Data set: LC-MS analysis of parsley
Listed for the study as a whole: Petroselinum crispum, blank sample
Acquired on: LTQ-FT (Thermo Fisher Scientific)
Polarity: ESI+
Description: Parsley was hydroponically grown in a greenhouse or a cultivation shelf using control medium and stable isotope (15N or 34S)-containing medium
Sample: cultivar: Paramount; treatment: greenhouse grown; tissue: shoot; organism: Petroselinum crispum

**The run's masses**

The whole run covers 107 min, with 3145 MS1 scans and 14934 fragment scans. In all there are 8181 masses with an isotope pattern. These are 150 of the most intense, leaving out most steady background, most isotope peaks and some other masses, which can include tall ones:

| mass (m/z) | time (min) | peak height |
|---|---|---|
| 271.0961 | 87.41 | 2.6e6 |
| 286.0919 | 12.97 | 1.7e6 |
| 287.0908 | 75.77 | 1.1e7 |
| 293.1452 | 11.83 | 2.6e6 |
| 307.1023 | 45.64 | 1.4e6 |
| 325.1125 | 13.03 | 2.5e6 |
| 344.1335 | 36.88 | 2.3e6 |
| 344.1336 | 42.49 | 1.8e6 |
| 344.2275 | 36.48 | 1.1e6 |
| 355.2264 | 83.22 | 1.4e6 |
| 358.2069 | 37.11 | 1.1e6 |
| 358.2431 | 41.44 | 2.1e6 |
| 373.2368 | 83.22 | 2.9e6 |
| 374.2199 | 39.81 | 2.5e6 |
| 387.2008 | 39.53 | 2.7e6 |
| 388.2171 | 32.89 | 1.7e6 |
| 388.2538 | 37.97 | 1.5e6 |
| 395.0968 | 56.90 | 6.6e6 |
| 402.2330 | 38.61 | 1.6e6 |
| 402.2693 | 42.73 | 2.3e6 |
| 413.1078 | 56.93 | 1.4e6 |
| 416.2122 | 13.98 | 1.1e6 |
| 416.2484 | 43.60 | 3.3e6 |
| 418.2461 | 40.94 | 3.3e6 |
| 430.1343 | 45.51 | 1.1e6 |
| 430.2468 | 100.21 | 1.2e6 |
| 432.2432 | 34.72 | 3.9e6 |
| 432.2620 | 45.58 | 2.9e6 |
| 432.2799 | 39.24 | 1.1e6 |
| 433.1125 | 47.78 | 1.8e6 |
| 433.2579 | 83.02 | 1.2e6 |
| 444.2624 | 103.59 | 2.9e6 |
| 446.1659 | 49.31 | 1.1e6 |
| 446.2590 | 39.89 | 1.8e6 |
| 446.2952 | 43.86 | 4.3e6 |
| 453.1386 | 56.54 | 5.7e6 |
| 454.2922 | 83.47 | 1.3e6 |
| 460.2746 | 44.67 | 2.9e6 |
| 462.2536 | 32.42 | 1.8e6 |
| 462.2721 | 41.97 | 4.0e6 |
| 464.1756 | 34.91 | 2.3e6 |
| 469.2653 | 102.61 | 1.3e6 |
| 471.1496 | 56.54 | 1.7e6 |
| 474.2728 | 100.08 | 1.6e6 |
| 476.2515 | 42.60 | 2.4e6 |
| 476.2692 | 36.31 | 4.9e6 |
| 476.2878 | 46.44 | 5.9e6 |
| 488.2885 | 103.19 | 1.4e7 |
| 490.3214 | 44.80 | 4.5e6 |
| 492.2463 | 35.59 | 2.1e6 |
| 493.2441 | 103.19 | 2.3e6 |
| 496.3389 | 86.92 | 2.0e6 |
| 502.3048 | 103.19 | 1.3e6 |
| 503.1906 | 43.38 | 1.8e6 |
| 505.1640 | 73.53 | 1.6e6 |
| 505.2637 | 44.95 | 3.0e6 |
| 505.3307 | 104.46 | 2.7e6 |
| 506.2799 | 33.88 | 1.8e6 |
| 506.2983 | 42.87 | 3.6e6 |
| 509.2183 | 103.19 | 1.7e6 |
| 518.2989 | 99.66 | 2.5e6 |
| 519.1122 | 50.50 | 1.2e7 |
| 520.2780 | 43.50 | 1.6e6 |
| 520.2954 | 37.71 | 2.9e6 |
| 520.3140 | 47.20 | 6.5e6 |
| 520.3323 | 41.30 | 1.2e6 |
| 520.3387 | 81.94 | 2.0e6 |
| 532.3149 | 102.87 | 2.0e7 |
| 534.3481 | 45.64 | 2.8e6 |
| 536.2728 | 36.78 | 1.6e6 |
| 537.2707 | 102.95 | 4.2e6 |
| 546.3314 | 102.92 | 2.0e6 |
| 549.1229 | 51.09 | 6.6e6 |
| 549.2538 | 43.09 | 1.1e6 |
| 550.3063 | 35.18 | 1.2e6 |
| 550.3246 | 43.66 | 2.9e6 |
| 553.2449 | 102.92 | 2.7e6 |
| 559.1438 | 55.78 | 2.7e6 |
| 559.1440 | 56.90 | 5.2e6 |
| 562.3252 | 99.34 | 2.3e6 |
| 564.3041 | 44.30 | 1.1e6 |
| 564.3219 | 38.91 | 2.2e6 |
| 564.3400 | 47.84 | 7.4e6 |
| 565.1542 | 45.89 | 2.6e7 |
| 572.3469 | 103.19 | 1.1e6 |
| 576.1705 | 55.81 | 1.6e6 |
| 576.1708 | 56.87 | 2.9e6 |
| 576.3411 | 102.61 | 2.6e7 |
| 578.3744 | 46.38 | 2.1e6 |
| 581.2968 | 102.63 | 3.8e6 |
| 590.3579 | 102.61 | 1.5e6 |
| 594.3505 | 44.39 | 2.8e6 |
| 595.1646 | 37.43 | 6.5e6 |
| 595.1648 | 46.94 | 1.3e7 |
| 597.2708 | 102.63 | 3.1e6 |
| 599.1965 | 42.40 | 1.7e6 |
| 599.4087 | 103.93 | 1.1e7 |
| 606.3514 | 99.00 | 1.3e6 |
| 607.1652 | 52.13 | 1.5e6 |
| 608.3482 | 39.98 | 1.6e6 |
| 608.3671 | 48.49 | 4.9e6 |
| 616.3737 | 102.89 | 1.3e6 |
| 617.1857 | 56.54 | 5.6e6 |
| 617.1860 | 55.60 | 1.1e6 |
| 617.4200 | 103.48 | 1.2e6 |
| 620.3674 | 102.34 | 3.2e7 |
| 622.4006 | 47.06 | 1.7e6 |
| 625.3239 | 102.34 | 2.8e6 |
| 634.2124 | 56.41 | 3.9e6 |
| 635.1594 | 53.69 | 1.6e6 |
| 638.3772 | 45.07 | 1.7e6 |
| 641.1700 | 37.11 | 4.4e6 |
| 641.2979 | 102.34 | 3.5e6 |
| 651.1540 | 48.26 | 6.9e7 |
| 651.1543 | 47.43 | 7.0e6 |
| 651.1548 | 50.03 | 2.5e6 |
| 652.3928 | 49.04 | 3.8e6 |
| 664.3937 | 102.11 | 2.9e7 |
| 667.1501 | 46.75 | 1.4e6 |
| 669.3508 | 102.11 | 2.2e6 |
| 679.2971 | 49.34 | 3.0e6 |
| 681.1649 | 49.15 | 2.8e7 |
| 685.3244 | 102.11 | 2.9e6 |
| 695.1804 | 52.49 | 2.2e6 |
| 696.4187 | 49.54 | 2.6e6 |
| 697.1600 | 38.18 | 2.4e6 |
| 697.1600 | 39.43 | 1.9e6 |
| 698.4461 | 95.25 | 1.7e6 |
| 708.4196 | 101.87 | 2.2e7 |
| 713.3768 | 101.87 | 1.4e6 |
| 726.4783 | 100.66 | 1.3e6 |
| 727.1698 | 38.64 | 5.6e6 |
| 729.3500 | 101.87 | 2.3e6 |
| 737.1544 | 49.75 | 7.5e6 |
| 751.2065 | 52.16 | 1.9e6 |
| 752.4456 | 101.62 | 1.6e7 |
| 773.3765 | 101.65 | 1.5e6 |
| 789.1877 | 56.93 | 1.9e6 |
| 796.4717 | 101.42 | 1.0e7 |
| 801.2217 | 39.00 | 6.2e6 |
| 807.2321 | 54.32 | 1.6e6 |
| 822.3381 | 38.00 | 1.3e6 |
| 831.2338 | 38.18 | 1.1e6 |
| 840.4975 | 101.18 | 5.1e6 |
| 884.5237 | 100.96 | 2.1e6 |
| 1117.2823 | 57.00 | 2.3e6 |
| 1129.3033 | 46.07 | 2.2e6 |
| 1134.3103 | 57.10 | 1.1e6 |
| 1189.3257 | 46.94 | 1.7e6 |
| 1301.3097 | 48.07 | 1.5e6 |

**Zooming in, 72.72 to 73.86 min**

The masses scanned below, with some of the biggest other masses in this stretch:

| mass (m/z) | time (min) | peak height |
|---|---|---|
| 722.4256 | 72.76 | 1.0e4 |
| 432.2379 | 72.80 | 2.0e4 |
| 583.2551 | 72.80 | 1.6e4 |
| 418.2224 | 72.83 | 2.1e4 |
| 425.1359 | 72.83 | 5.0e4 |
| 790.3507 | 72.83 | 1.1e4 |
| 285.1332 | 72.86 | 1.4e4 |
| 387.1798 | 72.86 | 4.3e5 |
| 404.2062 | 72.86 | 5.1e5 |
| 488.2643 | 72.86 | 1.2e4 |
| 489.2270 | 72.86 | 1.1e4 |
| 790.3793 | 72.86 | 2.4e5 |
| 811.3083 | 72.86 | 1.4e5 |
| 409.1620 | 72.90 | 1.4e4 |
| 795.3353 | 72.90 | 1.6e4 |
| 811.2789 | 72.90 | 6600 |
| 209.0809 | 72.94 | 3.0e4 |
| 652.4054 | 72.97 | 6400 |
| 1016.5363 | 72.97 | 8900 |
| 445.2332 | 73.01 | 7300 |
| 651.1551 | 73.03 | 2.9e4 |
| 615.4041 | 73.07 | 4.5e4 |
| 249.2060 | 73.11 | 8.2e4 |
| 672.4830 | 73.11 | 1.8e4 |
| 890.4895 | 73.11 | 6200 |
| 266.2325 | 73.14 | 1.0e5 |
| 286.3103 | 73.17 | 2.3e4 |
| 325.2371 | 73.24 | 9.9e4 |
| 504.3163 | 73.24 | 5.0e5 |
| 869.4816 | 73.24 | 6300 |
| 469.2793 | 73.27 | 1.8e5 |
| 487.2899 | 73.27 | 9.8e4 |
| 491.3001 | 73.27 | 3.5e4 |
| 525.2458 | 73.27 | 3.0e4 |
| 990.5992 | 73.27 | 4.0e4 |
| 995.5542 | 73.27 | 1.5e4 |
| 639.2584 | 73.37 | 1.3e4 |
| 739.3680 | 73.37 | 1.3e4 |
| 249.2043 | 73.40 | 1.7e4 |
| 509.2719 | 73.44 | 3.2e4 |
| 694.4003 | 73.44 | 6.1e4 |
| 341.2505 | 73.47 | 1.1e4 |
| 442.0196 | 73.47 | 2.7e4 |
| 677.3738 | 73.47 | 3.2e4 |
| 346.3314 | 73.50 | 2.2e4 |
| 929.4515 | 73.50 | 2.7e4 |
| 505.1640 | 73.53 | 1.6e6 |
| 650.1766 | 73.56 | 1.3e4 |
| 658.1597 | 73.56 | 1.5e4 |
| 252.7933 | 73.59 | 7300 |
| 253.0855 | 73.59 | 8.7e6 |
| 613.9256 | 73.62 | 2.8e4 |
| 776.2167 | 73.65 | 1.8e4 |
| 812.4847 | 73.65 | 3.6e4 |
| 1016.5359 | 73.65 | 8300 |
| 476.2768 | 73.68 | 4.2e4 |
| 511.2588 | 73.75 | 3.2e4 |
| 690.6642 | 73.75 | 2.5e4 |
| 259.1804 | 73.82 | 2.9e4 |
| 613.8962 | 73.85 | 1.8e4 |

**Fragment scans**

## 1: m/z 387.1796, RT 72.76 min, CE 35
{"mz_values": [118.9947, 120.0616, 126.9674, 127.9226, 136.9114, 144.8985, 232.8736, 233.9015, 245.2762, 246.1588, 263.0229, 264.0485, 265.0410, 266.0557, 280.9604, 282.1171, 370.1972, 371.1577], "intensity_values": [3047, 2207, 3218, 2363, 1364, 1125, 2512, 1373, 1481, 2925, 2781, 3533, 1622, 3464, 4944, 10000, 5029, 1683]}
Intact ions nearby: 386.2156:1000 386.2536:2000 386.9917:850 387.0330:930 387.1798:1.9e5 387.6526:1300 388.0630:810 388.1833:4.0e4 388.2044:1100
Ion formula probably C22H27O6+. A better scan would help confirm this. Some main peaks are unassigned, so the spectrum may be mixed.

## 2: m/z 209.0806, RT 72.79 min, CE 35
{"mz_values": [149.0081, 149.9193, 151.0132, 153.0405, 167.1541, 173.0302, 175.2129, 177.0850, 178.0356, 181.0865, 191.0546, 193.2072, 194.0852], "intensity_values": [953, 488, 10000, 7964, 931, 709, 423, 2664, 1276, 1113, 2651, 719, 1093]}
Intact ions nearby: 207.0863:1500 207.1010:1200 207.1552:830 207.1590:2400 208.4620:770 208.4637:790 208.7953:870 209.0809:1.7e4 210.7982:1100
Ion formula probably C11H13O4+. A better scan would help confirm this. Some main peaks are unassigned, so the spectrum may be mixed.

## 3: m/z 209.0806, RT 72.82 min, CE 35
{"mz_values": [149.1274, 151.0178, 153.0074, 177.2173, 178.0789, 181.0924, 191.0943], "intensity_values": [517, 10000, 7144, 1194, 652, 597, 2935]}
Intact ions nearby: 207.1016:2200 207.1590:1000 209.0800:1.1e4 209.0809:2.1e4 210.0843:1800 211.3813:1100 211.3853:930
Ion formula probably C11H13O4+. A better scan would help confirm this. Some main peaks are unassigned, so the spectrum may be mixed.

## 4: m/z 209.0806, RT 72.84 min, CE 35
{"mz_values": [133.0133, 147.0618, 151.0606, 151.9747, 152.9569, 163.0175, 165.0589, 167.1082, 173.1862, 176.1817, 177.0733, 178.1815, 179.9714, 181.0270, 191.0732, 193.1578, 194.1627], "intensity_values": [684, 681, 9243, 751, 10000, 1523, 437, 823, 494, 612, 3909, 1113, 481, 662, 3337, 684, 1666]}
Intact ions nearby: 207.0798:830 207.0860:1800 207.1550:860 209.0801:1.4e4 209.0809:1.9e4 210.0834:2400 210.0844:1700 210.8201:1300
Ion formula probably C11H13O4+. Some main peaks are unassigned, so the spectrum may be mixed.

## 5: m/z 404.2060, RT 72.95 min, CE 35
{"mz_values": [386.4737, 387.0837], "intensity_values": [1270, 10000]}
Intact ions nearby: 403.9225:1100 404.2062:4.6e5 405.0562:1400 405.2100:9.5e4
Ion formula probably C22H30NO6+. This ion alone may not settle the call. Some main peaks are unassigned, so the spectrum may be mixed.

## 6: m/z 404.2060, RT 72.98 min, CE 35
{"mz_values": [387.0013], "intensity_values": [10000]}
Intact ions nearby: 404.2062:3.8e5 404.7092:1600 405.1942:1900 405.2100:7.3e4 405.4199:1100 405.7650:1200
Ion formula probably C22H30NO6+. This ion alone may not settle the call. Some main peaks are unassigned, so the spectrum may be mixed.

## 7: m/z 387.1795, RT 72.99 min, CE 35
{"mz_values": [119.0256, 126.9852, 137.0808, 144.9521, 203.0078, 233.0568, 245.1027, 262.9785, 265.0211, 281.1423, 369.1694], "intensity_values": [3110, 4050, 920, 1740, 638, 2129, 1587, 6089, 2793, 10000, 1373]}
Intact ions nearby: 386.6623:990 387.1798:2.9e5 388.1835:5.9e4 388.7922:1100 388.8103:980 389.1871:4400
Ion formula probably C22H27O6+. A better scan would help confirm this. Some main peaks are unassigned, so the spectrum may be mixed.

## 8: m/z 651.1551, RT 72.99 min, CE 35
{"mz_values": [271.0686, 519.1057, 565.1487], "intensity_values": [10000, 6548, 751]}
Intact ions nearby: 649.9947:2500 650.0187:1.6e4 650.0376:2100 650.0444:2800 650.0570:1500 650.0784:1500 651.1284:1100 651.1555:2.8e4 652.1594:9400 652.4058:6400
The ion is C29H31O17+. A better scan would help confirm this.

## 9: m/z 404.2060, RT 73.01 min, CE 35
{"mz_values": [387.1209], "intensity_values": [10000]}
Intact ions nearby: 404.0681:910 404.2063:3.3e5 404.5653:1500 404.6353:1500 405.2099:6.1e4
Ion formula probably C22H30NO6+. This ion alone may not settle the call. Some main peaks are unassigned, so the spectrum may be mixed.

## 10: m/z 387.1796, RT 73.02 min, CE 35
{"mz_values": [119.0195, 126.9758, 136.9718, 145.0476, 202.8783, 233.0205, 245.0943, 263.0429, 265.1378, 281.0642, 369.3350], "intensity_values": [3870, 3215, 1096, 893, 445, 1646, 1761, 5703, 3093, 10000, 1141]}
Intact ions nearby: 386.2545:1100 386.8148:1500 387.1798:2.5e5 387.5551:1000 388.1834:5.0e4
Ion formula probably C22H27O6+. A better scan would help confirm this. Some main peaks are unassigned, so the spectrum may be mixed.

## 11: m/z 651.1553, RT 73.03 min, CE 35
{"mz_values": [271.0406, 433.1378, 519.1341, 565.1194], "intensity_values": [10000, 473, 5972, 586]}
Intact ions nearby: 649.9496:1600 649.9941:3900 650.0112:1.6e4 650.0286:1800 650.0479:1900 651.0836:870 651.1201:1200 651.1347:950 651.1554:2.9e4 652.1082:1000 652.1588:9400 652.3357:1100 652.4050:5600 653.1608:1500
The ion is C29H31O17+. A better scan would help confirm this.

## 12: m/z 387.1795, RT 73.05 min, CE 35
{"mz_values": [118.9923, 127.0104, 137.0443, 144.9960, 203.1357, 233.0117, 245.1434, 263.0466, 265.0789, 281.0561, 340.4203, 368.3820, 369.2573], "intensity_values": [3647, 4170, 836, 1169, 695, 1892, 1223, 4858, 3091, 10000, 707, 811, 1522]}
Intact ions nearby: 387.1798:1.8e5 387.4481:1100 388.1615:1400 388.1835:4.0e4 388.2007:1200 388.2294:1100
Ion formula probably C22H27O6+. A better scan would help confirm this. Some main peaks are unassigned, so the spectrum may be mixed.

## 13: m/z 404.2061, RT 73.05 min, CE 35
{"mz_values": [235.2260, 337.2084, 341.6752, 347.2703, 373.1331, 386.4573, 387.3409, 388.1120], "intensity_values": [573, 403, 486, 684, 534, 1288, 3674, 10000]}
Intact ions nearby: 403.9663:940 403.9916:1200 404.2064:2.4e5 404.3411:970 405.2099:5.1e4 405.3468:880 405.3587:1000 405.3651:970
Ion formula probably C22H30NO6+. This ion alone may not settle the call. Some main peaks are unassigned, so the spectrum may be mixed.

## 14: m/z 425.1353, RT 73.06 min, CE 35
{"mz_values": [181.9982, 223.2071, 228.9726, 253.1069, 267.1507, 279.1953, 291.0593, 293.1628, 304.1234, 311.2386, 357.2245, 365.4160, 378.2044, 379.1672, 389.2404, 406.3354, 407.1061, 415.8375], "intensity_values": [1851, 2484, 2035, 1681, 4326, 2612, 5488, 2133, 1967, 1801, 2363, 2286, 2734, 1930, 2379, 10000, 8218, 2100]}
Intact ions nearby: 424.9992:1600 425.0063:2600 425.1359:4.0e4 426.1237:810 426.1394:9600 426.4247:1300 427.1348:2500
This mass peaks at the same time as that of scan 1, and the two masses fit one molecule, C22H26O6, as [M+H]+ there and [M+K]+ here. So this ion is probably C22H26KO6+.

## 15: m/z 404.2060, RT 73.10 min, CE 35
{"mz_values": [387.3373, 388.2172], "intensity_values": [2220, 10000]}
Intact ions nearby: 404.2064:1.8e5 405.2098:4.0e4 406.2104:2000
Ion formula probably C22H30NO6+. This ion alone may not settle the call. Some main peaks are unassigned, so the spectrum may be mixed.

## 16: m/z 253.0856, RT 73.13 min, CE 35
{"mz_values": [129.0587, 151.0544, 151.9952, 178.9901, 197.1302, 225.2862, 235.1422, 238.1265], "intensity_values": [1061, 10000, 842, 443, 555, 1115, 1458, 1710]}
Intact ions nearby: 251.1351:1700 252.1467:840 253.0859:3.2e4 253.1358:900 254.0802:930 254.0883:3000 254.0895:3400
Ion formula probably C16H13O3+.
Assigned peaks:
- 151.0544: C12H7+
Possible structures for C16H12O3 [M+H]+ (probability):
- ethyl 9-oxofluorene-4-carboxylate, CCOC(=O)c1cccc2c1-c1ccccc1C2=O, p=9%
- ethyl 9-oxofluorene-1-carboxylate, CCOC(=O)c1cccc2c1C(=O)c1ccccc1-2, p=5%
- other, p=86%

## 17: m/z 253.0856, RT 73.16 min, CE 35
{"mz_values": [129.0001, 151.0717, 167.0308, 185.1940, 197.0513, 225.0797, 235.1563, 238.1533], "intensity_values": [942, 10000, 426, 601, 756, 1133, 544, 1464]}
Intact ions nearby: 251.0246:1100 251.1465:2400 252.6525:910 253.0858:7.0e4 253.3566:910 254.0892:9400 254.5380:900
Tentative formulas, best first: C8H17N2O5S+ 0.08. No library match.

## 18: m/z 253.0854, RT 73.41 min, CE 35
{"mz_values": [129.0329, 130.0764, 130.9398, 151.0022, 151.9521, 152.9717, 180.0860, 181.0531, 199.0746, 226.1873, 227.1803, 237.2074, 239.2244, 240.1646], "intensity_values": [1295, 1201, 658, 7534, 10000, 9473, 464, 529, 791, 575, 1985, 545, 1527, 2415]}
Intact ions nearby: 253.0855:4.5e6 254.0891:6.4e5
The ion is C16H13O3+. A better scan would help confirm this. Some main peaks are unassigned, so the spectrum may be mixed.

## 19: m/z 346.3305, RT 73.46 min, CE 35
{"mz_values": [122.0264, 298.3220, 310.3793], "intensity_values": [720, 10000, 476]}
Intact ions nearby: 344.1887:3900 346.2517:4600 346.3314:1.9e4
Tentative formulas, best first: C20H44NO3+ 0.35. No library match.

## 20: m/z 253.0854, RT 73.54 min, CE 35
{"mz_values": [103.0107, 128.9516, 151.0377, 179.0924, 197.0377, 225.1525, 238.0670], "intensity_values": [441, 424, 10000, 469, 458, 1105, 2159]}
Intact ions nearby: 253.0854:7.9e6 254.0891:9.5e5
The ion is C16H13O3+. A better scan would help confirm this.

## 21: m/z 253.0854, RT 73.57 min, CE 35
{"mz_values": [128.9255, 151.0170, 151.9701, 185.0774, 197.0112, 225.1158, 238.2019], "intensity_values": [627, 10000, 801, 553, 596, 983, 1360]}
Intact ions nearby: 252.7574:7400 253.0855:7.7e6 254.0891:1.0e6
Ion C16H13O3+, likely [M+H]+ of C16H12O3; structure open. A better scan would help confirm this.

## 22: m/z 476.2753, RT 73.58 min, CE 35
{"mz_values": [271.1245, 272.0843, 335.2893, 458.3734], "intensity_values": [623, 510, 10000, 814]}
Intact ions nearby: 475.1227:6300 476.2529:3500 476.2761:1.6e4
Ion formula probably C23H43NO7P+. A better scan would help confirm this.

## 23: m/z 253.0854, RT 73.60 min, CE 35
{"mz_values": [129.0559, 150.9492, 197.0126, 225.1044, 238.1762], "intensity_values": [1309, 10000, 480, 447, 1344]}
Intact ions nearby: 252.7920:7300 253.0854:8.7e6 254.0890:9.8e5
The ion is C16H13O3+. A better scan would help confirm this. Some main peaks are unassigned, so the spectrum may be mixed.

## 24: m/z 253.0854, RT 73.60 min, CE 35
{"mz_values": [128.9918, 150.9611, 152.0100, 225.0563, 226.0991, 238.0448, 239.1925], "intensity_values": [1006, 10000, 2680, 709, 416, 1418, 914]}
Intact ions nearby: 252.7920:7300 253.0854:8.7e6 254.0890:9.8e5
The ion is C16H13O3+. A better scan would help confirm this.

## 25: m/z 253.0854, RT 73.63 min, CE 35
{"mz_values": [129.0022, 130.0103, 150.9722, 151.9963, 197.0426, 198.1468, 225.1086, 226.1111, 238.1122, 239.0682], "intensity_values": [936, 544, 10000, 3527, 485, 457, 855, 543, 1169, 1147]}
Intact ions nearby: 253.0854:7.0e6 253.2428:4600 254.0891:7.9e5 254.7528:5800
The ion is C16H13O3+. A better scan would help confirm this.

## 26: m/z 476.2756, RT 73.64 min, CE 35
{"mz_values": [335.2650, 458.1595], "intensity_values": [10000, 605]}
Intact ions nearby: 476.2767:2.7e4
The ion is C23H43NO7P+. A better scan would help confirm this.

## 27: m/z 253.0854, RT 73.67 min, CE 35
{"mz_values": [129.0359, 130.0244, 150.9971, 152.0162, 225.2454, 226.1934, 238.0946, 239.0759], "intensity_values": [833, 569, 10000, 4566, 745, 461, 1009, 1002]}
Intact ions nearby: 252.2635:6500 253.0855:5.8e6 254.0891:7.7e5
The ion is C16H13O3+. A better scan would help confirm this.

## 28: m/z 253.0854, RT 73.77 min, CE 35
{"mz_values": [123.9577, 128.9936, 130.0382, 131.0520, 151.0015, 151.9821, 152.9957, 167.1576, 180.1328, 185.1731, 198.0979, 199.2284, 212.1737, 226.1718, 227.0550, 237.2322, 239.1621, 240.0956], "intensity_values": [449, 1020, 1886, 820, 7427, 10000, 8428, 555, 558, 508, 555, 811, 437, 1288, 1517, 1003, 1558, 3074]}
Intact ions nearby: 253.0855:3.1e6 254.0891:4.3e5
The ion is C16H13O3+. A better scan would help confirm this. Some main peaks are unassigned, so the spectrum may be mixed.

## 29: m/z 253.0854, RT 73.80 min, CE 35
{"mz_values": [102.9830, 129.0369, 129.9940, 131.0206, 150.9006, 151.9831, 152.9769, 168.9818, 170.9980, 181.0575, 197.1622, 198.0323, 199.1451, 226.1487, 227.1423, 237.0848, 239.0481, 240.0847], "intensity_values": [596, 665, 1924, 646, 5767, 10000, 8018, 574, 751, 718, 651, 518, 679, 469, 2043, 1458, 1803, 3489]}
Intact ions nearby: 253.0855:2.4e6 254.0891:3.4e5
The ion is C16H13O3+. A better scan would help confirm this. Some main peaks are unassigned, so the spectrum may be mixed.

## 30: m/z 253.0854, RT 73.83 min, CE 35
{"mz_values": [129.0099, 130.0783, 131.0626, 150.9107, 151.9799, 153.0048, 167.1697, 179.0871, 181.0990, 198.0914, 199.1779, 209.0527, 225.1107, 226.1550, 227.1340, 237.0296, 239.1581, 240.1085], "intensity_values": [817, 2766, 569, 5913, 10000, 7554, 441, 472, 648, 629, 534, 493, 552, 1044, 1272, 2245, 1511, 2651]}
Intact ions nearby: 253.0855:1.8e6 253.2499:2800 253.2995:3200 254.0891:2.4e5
The ion is C16H13O3+. A better scan would help confirm this. Some main peaks are unassigned, so the spectrum may be mixed.

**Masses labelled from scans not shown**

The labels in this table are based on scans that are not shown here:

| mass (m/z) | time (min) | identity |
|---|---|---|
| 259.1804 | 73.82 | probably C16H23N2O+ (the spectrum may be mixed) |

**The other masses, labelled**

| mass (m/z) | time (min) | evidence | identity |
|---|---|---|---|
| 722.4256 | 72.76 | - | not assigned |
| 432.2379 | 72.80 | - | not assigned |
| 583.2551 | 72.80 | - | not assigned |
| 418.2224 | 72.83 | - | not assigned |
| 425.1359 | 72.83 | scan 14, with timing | probably [M+K]+ of the molecule that gives 404.2062 (tentatively C22H26O6) |
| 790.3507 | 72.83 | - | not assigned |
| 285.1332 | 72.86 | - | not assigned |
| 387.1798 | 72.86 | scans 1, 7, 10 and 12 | tentatively C22H27O6+ (the spectrum may be mixed) |
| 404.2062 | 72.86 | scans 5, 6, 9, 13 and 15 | tentatively C22H30NO6+ (the spectrum may be mixed), which with 409.1620, 425.1359, 795.3353, 790.3793 and 811.3083 fits [M+NH4]+ of C22H26O6 |
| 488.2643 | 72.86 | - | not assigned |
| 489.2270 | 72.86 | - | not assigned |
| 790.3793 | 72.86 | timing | probably [2M+NH4]+ of the molecule that gives 404.2062 (tentatively C22H26O6) |
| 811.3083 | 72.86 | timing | probably [2M+K]+ of the molecule that gives 404.2062 (tentatively C22H26O6) |
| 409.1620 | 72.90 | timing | probably [M+Na]+ of the molecule that gives 404.2062 (tentatively C22H26O6) |
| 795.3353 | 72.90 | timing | probably [2M+Na]+ of the molecule that gives 404.2062 (tentatively C22H26O6) |
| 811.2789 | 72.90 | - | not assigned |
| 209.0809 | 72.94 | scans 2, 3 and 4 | tentatively C11H13O4+ (the spectrum may be mixed) |
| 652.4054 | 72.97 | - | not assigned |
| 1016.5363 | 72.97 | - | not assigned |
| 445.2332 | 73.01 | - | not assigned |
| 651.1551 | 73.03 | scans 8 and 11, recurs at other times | probably C29H31O17+ (perhaps background, or a peak's tail) |
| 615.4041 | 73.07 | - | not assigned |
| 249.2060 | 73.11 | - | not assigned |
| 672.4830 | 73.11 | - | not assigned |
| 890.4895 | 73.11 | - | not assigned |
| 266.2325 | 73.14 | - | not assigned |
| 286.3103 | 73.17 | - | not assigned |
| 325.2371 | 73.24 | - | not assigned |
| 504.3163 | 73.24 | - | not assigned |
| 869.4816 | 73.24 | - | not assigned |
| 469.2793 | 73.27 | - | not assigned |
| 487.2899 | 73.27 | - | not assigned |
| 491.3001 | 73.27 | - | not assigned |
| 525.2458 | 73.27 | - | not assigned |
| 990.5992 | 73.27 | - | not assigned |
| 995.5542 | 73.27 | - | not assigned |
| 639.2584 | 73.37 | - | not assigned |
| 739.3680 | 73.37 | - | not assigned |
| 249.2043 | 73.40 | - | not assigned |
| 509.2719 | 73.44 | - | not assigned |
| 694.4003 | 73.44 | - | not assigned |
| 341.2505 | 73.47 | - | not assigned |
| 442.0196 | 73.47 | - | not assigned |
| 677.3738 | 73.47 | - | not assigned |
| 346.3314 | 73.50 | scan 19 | not assigned |
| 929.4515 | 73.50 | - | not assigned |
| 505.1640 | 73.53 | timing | probably [2M+H]+ of the molecule that gives 253.0855 (C16H12O3) |
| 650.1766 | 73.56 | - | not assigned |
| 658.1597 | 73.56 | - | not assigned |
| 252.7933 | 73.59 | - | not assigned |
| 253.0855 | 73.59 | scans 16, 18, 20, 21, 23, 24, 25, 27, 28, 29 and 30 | probably C16H12O3 [M+H]+ |
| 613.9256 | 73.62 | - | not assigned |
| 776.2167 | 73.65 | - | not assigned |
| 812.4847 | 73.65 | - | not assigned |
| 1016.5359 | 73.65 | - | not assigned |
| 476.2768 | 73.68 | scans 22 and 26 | tentatively C23H43NO7P+ |
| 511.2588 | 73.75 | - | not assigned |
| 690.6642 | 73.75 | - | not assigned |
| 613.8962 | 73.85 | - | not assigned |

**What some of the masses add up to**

- At 72.86 min, 6 masses probably come from one molecule, C22H26O6: 404.2062 [M+NH4]+, 409.1620 [M+Na]+, 425.1359 [M+K]+, 795.3353 [2M+Na]+, 790.3793 [2M+NH4]+ and 811.3083 [2M+K]+.
- At 73.59 min, 2 masses probably come from one molecule, C16H12O3: 253.0855 [M+H]+ and 505.1640 [2M+H]+.